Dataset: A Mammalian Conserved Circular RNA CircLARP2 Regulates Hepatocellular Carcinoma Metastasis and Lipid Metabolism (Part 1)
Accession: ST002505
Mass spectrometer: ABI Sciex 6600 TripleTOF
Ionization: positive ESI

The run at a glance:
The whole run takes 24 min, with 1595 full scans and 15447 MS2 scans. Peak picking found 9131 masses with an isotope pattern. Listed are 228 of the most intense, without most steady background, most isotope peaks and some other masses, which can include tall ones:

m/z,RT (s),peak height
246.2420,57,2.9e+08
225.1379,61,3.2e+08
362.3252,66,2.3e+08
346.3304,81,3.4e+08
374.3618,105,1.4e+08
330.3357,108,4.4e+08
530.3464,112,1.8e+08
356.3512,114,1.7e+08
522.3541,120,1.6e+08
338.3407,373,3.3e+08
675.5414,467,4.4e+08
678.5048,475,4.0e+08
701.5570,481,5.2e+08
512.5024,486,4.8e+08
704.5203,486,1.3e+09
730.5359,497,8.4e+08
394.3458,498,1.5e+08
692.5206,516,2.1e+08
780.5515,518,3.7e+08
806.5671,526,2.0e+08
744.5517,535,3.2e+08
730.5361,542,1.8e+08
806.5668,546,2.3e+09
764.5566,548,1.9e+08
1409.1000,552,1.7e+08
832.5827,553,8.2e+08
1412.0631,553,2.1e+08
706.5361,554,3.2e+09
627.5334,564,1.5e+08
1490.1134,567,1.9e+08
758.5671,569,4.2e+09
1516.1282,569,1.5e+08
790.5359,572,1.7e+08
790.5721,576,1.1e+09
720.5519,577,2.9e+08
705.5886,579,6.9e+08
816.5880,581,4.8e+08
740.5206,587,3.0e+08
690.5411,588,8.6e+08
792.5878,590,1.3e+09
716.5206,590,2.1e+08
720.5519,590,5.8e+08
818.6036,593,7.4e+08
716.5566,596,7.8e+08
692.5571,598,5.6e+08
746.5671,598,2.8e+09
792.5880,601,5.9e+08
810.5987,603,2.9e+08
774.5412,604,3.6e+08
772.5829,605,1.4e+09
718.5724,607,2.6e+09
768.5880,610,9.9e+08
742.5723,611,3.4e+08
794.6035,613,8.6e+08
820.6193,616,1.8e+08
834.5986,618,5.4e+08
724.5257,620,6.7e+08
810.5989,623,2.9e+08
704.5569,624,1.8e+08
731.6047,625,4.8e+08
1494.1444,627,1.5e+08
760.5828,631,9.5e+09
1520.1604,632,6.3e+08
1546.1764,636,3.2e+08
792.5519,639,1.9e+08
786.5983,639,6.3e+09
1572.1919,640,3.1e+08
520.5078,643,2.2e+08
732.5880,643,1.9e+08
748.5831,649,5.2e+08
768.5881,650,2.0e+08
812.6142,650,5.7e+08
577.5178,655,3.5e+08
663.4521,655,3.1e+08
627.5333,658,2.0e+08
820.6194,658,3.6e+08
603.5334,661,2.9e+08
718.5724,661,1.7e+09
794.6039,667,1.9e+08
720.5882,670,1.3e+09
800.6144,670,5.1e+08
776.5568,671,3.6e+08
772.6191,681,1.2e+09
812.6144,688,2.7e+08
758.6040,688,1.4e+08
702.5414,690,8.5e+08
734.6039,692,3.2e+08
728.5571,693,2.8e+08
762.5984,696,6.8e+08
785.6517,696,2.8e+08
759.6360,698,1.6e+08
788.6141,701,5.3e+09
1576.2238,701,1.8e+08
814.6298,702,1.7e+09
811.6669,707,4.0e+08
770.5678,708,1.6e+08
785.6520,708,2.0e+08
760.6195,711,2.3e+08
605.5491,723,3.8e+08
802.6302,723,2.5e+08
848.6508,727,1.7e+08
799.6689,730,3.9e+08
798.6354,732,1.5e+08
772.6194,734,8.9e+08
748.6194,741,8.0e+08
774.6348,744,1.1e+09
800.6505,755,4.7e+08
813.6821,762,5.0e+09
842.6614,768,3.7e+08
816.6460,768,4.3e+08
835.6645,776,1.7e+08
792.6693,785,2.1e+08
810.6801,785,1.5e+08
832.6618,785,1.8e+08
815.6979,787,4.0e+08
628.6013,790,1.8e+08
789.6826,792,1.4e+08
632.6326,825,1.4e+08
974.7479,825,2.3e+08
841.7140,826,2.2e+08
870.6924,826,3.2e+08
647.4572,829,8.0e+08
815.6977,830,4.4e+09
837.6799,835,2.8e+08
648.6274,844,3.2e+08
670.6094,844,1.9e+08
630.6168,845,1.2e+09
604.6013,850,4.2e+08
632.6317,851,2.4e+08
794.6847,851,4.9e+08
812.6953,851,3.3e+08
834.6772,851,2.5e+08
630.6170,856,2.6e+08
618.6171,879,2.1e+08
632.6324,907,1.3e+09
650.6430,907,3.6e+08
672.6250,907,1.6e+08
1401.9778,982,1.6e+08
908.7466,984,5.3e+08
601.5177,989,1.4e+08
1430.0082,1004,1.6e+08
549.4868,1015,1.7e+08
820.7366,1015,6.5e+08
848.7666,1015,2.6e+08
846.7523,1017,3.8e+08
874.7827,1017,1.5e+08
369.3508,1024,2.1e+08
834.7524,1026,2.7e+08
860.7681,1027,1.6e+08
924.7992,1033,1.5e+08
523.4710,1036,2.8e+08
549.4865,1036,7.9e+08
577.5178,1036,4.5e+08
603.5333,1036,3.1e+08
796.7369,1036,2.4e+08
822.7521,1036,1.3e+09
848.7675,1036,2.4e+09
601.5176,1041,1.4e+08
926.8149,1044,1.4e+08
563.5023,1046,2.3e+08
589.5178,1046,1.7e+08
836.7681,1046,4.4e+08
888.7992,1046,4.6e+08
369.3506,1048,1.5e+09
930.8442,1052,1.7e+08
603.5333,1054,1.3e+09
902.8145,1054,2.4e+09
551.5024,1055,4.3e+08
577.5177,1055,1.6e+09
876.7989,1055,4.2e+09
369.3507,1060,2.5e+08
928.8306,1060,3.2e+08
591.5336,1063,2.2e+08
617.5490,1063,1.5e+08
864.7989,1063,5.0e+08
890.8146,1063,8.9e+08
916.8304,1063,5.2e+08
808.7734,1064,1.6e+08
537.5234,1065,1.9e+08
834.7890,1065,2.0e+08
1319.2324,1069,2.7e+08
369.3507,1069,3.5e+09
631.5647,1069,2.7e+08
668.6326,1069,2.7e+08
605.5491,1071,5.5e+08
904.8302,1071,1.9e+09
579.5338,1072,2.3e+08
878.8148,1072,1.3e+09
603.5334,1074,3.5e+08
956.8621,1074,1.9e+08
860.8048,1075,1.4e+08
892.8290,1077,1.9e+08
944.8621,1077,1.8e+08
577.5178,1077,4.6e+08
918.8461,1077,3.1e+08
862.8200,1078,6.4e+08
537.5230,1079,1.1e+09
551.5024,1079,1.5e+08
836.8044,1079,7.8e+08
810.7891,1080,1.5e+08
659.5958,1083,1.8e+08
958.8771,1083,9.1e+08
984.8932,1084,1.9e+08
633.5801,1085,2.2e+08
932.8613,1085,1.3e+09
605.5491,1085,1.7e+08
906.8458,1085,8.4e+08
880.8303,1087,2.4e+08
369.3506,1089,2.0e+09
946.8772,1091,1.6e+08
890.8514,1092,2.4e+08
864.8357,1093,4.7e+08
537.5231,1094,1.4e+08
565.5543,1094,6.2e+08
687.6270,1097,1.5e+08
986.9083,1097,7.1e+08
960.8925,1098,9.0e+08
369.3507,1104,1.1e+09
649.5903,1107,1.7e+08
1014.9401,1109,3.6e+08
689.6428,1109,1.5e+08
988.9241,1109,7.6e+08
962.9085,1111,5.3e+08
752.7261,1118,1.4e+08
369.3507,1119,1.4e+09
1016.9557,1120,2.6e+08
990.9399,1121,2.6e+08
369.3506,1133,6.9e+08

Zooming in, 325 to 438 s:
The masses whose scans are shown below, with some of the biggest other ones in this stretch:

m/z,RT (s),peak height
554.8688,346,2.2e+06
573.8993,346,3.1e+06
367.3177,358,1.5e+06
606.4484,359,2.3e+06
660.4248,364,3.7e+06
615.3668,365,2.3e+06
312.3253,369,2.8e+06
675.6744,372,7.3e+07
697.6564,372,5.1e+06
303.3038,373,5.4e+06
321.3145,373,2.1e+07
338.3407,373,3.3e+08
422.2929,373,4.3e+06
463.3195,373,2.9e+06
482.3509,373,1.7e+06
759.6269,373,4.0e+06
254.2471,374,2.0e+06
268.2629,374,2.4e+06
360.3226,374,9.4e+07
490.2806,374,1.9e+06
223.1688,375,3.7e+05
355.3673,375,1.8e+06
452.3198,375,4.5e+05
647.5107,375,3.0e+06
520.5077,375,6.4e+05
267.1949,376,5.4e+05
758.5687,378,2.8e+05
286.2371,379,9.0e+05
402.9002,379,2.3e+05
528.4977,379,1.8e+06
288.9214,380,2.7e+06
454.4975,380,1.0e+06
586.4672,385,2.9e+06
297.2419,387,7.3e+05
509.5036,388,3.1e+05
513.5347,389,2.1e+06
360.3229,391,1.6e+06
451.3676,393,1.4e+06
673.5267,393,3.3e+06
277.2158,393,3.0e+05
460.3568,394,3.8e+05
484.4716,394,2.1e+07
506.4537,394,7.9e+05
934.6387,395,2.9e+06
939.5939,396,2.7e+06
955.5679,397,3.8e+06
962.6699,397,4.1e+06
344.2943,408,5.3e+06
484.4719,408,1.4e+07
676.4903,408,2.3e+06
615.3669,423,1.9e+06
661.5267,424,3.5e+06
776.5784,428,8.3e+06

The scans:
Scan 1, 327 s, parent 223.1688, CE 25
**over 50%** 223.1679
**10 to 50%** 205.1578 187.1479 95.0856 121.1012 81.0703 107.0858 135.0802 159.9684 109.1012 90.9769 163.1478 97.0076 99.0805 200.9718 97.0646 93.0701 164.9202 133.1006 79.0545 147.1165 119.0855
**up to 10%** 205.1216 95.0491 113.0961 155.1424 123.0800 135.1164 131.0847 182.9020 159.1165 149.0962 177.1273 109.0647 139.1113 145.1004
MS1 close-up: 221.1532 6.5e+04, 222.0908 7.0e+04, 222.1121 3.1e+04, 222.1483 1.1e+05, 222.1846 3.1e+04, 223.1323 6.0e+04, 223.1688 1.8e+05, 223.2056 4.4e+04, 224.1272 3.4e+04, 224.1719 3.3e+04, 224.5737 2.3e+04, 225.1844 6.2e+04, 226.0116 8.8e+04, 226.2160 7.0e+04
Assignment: Ion formula C14H23O2+; adduct and structure open.
Peak formulas, by exact mass: m/z 223.1679 C14H23O2+ (precursor) | m/z 205.1578 C14H21O+ (loss of H2O) | m/z 187.1479 C14H19+ (loss of 2 H2O) | m/z 177.1273 C12H17O+ (loss of C2H6O) | m/z 163.1478 C12H19+ (loss of C2H4O2) | m/z 159.1165 C12H15+ | m/z 155.1424 C10H19O+ (loss of C4H4O) | m/z 149.0962 C10H13O+ (loss of C4H10O) | m/z 147.1165 C11H15+ (loss of C3H8O2) | m/z 145.1004 C11H13+ | m/z 139.1113 C9H15O+ (loss of C5H8O) | m/z 135.1164 C10H15+ (loss of C4H8O2) | m/z 135.0802 C9H11O+ (loss of C5H12O) | m/z 133.1006 C10H13+ (loss of C4H10O2) | m/z 123.0800 C8H11O+ | m/z 121.1012 C9H13+ | m/z 119.0855 C9H11+ | m/z 113.0961 C7H13O+ | m/z 109.1012 C8H13+ | m/z 109.0647 C7H9O+ | m/z 107.0858 C8H11+ | m/z 99.0805 C6H11O+ | m/z 97.0646 C6H9O+ | m/z 95.0856 C7H11+ | m/z 95.0491 C6H7O+ | m/z 93.0701 C7H9+ | m/z 81.0703 C6H9+ | m/z 79.0545 C6H7+

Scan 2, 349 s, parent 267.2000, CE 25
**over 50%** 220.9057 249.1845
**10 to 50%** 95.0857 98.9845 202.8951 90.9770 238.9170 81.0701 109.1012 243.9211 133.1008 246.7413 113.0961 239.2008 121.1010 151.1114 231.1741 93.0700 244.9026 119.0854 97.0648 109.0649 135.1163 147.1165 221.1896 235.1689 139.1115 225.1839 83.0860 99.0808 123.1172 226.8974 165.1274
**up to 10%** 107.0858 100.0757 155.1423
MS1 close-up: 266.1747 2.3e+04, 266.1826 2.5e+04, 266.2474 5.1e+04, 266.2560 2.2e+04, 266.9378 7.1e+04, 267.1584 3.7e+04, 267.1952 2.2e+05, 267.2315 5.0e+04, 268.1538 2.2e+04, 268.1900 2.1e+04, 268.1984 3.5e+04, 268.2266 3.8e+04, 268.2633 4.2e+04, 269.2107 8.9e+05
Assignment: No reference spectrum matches. No formula scored well.

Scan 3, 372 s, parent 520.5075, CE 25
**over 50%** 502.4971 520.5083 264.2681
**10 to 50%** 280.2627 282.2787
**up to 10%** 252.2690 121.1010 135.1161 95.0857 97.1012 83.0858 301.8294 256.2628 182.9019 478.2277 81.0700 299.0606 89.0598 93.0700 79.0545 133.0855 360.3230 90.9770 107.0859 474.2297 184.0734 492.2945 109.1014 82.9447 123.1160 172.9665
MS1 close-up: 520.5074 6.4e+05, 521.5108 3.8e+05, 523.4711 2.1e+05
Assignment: ceramide; Cer 18:1;O2/16:0; C34H67NO3; [M+H-H2O]+.
Peak formulas, by exact mass: m/z 520.5083 C34H66NO2+ (precursor) | m/z 502.4971 C34H64NO+ (loss of H2O) | m/z 282.2787 C18H36NO+ | m/z 264.2681 C18H34N+ | m/z 256.2628 C16H34NO+ | m/z 252.2690 C17H34N+ | m/z 135.1161 C10H15+ | m/z 121.1010 C9H13+ | m/z 97.1012 C7H13+ | m/z 95.0857 C7H11+ | m/z 83.0858 C6H11+ | m/z 81.0700 C6H9+

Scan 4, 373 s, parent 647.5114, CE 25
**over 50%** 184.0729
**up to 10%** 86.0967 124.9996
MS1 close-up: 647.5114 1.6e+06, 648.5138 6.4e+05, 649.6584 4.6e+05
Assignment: Likely formula C35H71N2O6P ([M+H]+, ion C35H72N2O6P+). Class: Sphingolipids.
Peak formulas, by exact mass: m/z 184.0729 C5H15NO4P+

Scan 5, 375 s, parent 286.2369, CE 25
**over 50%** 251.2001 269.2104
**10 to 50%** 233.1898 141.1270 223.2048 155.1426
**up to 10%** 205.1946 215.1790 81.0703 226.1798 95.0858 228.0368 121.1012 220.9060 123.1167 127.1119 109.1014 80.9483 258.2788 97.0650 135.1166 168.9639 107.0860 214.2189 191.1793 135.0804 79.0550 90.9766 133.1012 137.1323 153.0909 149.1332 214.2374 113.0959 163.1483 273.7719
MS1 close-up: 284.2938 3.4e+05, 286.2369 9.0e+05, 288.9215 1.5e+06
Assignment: Likely formula C16H28O3 ([M+NH4]+, ion C16H32NO3+).
Peak formulas, by exact mass: m/z 269.2104 C16H29O3+ (loss of NH3) | m/z 251.2001 C16H27O2+ (loss of H2O + NH3) | m/z 233.1898 C16H25O+ (loss of 2 H2O + NH3) | m/z 226.1798 C13H24NO2+ (loss of C3H8O) | m/z 223.2048 C15H27O+ (loss of CH5NO2) | m/z 215.1790 C16H23+ | m/z 205.1946 C15H25+ | m/z 155.1426 C10H19O+ | m/z 141.1270 C9H17O+ | m/z 127.1119 C8H15O+ | m/z 123.1167 C9H15+ | m/z 121.1012 C9H13+ | m/z 95.0858 C7H11+ | m/z 81.0703 C6H9+

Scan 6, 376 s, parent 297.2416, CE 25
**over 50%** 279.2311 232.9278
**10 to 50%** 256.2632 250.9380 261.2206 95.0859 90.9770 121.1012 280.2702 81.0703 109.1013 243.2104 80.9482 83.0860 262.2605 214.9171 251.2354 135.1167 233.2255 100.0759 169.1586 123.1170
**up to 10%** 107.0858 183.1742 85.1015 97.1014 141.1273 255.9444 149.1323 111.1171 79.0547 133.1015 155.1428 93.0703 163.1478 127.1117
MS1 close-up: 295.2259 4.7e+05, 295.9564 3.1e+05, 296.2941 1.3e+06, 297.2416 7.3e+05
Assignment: Ion formula C18H33O3+; adduct and structure open.
Peak formulas, by exact mass: m/z 279.2311 C18H31O2+ (loss of H2O) | m/z 261.2206 C18H29O+ (loss of 2 H2O) | m/z 243.2104 C18H27+ (loss of 3 H2O) | m/z 183.1742 C12H23O+ | m/z 169.1586 C11H21O+ | m/z 163.1478 C12H19+ | m/z 155.1428 C10H19O+ | m/z 149.1323 C11H17+ | m/z 141.1273 C9H17O+ | m/z 135.1167 C10H15+ | m/z 133.1015 C10H13+ | m/z 127.1117 C8H15O+ | m/z 123.1170 C9H15+ | m/z 121.1012 C9H13+ | m/z 111.1171 C8H15+ | m/z 109.1013 C8H13+ | m/z 107.0858 C8H11+ | m/z 97.1014 C7H13+ | m/z 95.0859 C7H11+ | m/z 93.0703 C7H9+ | m/z 85.1015 C6H13+ | m/z 83.0860 C6H11+ | m/z 81.0703 C6H9+ | m/z 79.0547 C6H7+

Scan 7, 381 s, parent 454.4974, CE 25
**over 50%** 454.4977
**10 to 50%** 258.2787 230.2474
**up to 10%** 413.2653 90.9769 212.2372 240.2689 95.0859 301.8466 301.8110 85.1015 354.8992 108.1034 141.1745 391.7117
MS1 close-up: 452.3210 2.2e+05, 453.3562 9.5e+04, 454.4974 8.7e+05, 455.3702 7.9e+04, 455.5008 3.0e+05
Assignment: Ion formula C30H64NO+; adduct and structure open.
Peak formulas, by exact mass: m/z 454.4977 C30H64NO+ (precursor) | m/z 258.2787 C16H36NO+ | m/z 240.2689 C16H34N+ | m/z 230.2474 C14H32NO+ | m/z 212.2372 C14H30N+ | m/z 95.0859 C7H11+ | m/z 85.1015 C6H13+
Chance of each structure for C30H63NO [M+H]+: N-tetradecylhexadecan-1-amine oxide, CCCCCCCCCCCCCCCC[NH+]([O-])CCCCCCCCCCCCCC (0.34) | something else (0.66)

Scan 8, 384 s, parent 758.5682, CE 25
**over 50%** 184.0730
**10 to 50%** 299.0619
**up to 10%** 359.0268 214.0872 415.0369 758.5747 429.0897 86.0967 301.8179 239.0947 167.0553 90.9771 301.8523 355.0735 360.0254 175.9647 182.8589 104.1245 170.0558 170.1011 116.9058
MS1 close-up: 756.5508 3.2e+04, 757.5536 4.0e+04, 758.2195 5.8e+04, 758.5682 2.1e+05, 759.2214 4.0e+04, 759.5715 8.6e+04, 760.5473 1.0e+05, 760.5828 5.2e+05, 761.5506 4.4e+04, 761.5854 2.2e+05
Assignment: Fragments are those of a phosphatidylcholine. Mass fits PC 34:2, C42H80NO8P, as [M+H]+.
Peak formulas, by exact mass: m/z 758.5747 C42H81NO8P+ (precursor) | m/z 214.0872 C13H12NO2+ | m/z 184.0730 C5H15NO4P+

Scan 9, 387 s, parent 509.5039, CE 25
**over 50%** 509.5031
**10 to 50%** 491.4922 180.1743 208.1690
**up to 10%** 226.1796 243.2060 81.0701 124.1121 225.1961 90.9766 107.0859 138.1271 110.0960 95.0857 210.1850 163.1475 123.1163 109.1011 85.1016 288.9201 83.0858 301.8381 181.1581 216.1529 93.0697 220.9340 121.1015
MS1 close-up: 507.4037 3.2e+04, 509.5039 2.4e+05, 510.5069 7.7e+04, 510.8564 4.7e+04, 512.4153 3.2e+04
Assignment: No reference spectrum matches. No formula scored well. Small ions: 124.1121 C8H14N+, 110.0960 C7H12N+, 109.1011 C8H13+, 107.0859 C8H11+, 95.0857 C7H11+, 85.1016 C6H13+, 83.0858 C6H11+, 81.0701 C6H9+.

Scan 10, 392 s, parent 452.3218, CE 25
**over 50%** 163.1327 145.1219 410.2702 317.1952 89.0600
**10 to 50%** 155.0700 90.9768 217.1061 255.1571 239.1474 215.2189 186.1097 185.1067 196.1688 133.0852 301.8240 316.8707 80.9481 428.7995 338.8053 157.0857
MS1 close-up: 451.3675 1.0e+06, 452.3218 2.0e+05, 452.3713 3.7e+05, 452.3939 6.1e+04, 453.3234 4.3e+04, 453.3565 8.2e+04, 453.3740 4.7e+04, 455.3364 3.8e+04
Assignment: Ion formula C22H46NO8+; adduct and structure open. The spectrum may be mixed.

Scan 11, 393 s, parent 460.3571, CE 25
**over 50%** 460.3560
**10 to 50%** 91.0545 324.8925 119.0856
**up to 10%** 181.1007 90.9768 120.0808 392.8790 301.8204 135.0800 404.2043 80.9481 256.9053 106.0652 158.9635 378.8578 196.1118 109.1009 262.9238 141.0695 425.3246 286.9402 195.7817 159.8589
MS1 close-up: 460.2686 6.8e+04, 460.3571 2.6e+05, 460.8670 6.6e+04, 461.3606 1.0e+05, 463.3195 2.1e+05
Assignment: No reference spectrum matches. No formula scored well. Small ions: 141.0695 C11H9+, 120.0808 C8H10N+, 119.0856 C9H11+, 109.1009 C8H13+, 106.0652 C7H8N+, 91.0545 C7H7+. Commonly read as 120.0808 (phenylalanine immonium), 91.0545 (benzyl or tropylium), though other structures fit.

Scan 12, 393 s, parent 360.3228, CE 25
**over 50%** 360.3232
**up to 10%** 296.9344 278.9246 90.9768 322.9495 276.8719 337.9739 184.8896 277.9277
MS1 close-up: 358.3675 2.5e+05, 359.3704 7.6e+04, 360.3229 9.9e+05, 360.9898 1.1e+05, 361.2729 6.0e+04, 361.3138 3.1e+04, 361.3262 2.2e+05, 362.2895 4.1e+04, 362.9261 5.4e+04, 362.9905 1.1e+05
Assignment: Ion formula C22H43NNaO+; adduct and structure open. Another ion of the same compound would help confirm this.

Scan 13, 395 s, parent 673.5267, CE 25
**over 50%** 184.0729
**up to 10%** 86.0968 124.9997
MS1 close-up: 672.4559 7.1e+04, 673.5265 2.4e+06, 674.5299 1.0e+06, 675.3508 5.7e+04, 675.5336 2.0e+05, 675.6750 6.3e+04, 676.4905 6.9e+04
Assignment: Likely formula C37H73N2O6P ([M+H]+, ion C37H74N2O6P+). Class: Sphingolipids.
Peak formulas, by exact mass: m/z 184.0729 C5H15NO4P+

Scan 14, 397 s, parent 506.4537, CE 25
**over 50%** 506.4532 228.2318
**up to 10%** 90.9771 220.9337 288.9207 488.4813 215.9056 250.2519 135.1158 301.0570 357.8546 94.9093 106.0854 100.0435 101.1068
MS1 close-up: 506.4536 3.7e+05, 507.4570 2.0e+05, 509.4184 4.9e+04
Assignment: Ion formula probably C30H61NNaO3+. Another ion of the same compound would help confirm this.
Peak formulas, by exact mass: m/z 506.4532 C30H61NNaO3+ (precursor) | m/z 228.2318 C14H30NO+

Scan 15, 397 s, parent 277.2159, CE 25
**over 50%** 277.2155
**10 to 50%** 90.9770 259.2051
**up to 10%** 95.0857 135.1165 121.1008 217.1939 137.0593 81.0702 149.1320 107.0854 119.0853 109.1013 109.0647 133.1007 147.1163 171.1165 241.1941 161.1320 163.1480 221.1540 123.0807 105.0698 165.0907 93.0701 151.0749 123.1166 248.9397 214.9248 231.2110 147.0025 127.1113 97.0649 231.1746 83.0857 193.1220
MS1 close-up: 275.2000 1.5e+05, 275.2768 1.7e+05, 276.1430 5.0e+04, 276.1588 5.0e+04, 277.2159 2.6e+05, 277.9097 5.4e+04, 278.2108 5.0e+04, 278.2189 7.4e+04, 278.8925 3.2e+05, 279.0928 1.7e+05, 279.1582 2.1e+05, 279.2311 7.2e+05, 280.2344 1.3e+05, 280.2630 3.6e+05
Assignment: Ion formula C18H29O2+; adduct and structure open.
Peak formulas, by exact mass: m/z 277.2155 C18H29O2+ (precursor) | m/z 259.2051 C18H27O+ (loss of H2O) | m/z 231.2110 C17H27+ (loss of CH2O2) | m/z 231.1746 C16H23O+ (loss of C2H6O) | m/z 221.1540 C14H21O2+ (loss of C4H8) | m/z 193.1220 C12H17O2+ (loss of C6H12) | m/z 165.0907 C10H13O2+ | m/z 163.1480 C12H19+ | m/z 161.1320 C12H17+ | m/z 151.0749 C9H11O2+ | m/z 149.1320 C11H17+ | m/z 147.1163 C11H15+ | m/z 137.0593 C8H9O2+ | m/z 135.1165 C10H15+ | m/z 133.1007 C10H13+ | m/z 127.1113 C8H15O+ | m/z 123.1166 C9H15+ | m/z 123.0807 C8H11O+ | m/z 121.1008 C9H13+ | m/z 119.0853 C9H11+ | m/z 109.1013 C8H13+ | m/z 109.0647 C7H9O+ | m/z 107.0854 C8H11+ | m/z 105.0698 C8H9+ | m/z 97.0649 C6H9O+ | m/z 95.0857 C7H11+ | m/z 93.0701 C7H9+ | m/z 83.0857 C6H11+ | m/z 81.0702 C6H9+

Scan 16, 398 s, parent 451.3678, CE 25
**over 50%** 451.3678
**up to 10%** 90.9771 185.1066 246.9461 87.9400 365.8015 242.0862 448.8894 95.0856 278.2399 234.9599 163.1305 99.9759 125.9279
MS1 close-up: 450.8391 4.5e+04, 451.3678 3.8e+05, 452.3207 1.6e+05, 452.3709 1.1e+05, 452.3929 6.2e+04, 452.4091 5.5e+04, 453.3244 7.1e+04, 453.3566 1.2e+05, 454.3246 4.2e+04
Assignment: Ion formula probably C30H47N2O+. A better scan would help confirm this.

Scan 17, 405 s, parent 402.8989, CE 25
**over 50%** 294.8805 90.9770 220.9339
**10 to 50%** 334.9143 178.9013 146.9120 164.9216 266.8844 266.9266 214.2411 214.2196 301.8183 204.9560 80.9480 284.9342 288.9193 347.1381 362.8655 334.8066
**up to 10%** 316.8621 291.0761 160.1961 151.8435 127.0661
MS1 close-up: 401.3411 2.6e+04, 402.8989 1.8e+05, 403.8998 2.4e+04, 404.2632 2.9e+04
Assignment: Reads as inorganic or metal-containing ion.

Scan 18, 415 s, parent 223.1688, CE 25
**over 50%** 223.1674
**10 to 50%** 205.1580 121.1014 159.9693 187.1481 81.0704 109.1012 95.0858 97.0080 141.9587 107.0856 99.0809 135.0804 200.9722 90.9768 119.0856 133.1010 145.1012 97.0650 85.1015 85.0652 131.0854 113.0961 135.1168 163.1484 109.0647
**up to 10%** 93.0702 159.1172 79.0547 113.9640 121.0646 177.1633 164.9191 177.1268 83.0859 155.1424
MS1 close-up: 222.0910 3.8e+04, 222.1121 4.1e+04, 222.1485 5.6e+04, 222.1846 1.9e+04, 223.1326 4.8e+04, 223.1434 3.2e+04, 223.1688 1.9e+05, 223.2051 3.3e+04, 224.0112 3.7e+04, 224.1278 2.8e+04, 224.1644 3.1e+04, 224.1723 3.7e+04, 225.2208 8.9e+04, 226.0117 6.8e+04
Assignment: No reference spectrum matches. No formula scored well. Precursor loses H2O to 205.1580, 2 H2O to 187.1481, CH2O2 to 177.1633, C2H4O2 to 163.1484. Small ions: 163.1484 C12H19+, 135.1168 C10H15+, 135.0804 C9H11O+, 133.1010 C10H13+, 121.1014 C9H13+, 121.0646 C8H9O+, 119.0856 C9H11+, 113.0961 C7H13O+, 109.1012 C8H13+, 109.0647 C7H9O+, 107.0856 C8H11+, 99.0809 C6H11O+, 97.0650 C6H9O+, 95.0858 C7H11+, 93.0702 C7H9+, 85.1015 C6H13+, 85.0652 C5H9O+, 83.0859 C6H11+, 81.0704 C6H9+, 79.0547 C6H7+.

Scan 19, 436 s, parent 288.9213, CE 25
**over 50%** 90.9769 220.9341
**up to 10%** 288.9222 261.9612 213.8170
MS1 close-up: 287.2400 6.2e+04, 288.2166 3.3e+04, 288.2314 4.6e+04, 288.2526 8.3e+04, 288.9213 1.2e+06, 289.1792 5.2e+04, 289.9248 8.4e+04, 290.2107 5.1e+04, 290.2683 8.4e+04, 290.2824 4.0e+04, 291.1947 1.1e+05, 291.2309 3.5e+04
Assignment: Reads as inorganic or metal-containing ion.

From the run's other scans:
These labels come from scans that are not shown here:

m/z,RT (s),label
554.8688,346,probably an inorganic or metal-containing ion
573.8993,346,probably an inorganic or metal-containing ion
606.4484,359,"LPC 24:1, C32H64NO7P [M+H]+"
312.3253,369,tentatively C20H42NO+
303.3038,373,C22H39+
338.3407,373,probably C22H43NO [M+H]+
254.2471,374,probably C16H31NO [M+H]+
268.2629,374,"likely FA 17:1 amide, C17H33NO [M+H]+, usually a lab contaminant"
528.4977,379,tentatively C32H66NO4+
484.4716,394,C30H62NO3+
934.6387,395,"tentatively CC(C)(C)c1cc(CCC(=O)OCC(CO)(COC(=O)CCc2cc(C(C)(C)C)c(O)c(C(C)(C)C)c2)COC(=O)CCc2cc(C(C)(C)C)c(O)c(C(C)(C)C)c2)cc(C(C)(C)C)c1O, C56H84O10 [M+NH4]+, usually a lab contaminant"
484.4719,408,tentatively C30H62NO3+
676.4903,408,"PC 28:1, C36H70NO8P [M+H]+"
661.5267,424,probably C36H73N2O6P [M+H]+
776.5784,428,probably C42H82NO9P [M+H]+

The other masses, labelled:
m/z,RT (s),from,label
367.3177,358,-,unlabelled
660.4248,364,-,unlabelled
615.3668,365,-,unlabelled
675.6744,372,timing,probably [2M+H]+ of the molecule that gives 338.3407 (C22H43NO)
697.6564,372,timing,probably [2M+Na]+ of the molecule that gives 338.3407 (C22H43NO)
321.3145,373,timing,probably [M+H-NH3]+ of the molecule that gives 338.3407 (C22H43NO)
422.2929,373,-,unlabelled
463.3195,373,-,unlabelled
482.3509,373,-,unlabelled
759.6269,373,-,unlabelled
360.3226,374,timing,probably [M+Na]+ of the molecule that gives 338.3407 (C22H43NO)
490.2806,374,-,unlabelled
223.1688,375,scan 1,C14H23O2+
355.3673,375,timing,probably [M+NH4]+ of the molecule that gives 338.3407 (C22H43NO)
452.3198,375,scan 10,probably C22H46NO8+ (the spectrum may be mixed)
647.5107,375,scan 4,probably C35H71N2O6P [M+H]+
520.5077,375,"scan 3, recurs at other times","Cer 18:1;O2/16:0, C34H67NO3 [M+H-H2O]+ (perhaps background, or a peak's tail)"
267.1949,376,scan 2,unlabelled
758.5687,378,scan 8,"PC 34:2, C42H80NO8P [M+H]+"
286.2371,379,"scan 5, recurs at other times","probably C16H28O3 [M+NH4]+ (perhaps background, or a peak's tail)"
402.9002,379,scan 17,probably an inorganic or metal-containing ion
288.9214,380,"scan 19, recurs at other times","probably an inorganic or metal-containing ion (perhaps background, or a peak's tail)"
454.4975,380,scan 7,C30H64NO+
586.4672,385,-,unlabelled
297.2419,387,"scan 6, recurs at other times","C18H33O3+ (perhaps background, or a peak's tail)"
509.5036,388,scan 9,unlabelled
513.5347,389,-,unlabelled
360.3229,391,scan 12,probably C22H43NNaO+
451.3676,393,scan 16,tentatively C30H47N2O+
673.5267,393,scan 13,probably C37H73N2O6P [M+H]+
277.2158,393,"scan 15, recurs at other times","C18H29O2+ (perhaps background, or a peak's tail)"
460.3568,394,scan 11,unlabelled
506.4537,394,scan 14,tentatively C30H61NNaO3+
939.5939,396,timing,"probably [M+Na]+ of the molecule that gives 934.6387 (C56H84O10), usually a lab contaminant"
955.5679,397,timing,"probably [M+K]+ of the molecule that gives 934.6387 (C56H84O10), usually a lab contaminant"
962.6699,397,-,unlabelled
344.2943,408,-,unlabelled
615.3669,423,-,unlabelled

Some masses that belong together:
- At 373 s, 6 masses probably come from one molecule, C22H43NO: 338.3407 [M+H]+, 360.3226 [M+Na]+, 355.3673 [M+NH4]+, 675.6744 [2M+H]+, 697.6564 [2M+Na]+ and 321.3145 [M+H-NH3]+.
- At 395 s, 3 masses probably come from one molecule, tentatively CC(C)(C)c1cc(CCC(=O)OCC(CO)(COC(=O)CCc2cc(C(C)(C)C)c(O)c(C(C)(C)C)c2)COC(=O)CCc2cc(C(C)(C)C)c(O)c(C(C)(C)C)c2)cc(C(C)(C)C)c1O (C56H84O10), usually a lab contaminant: 934.6387 [M+NH4]+, 939.5939 [M+Na]+ and 955.5679 [M+K]+.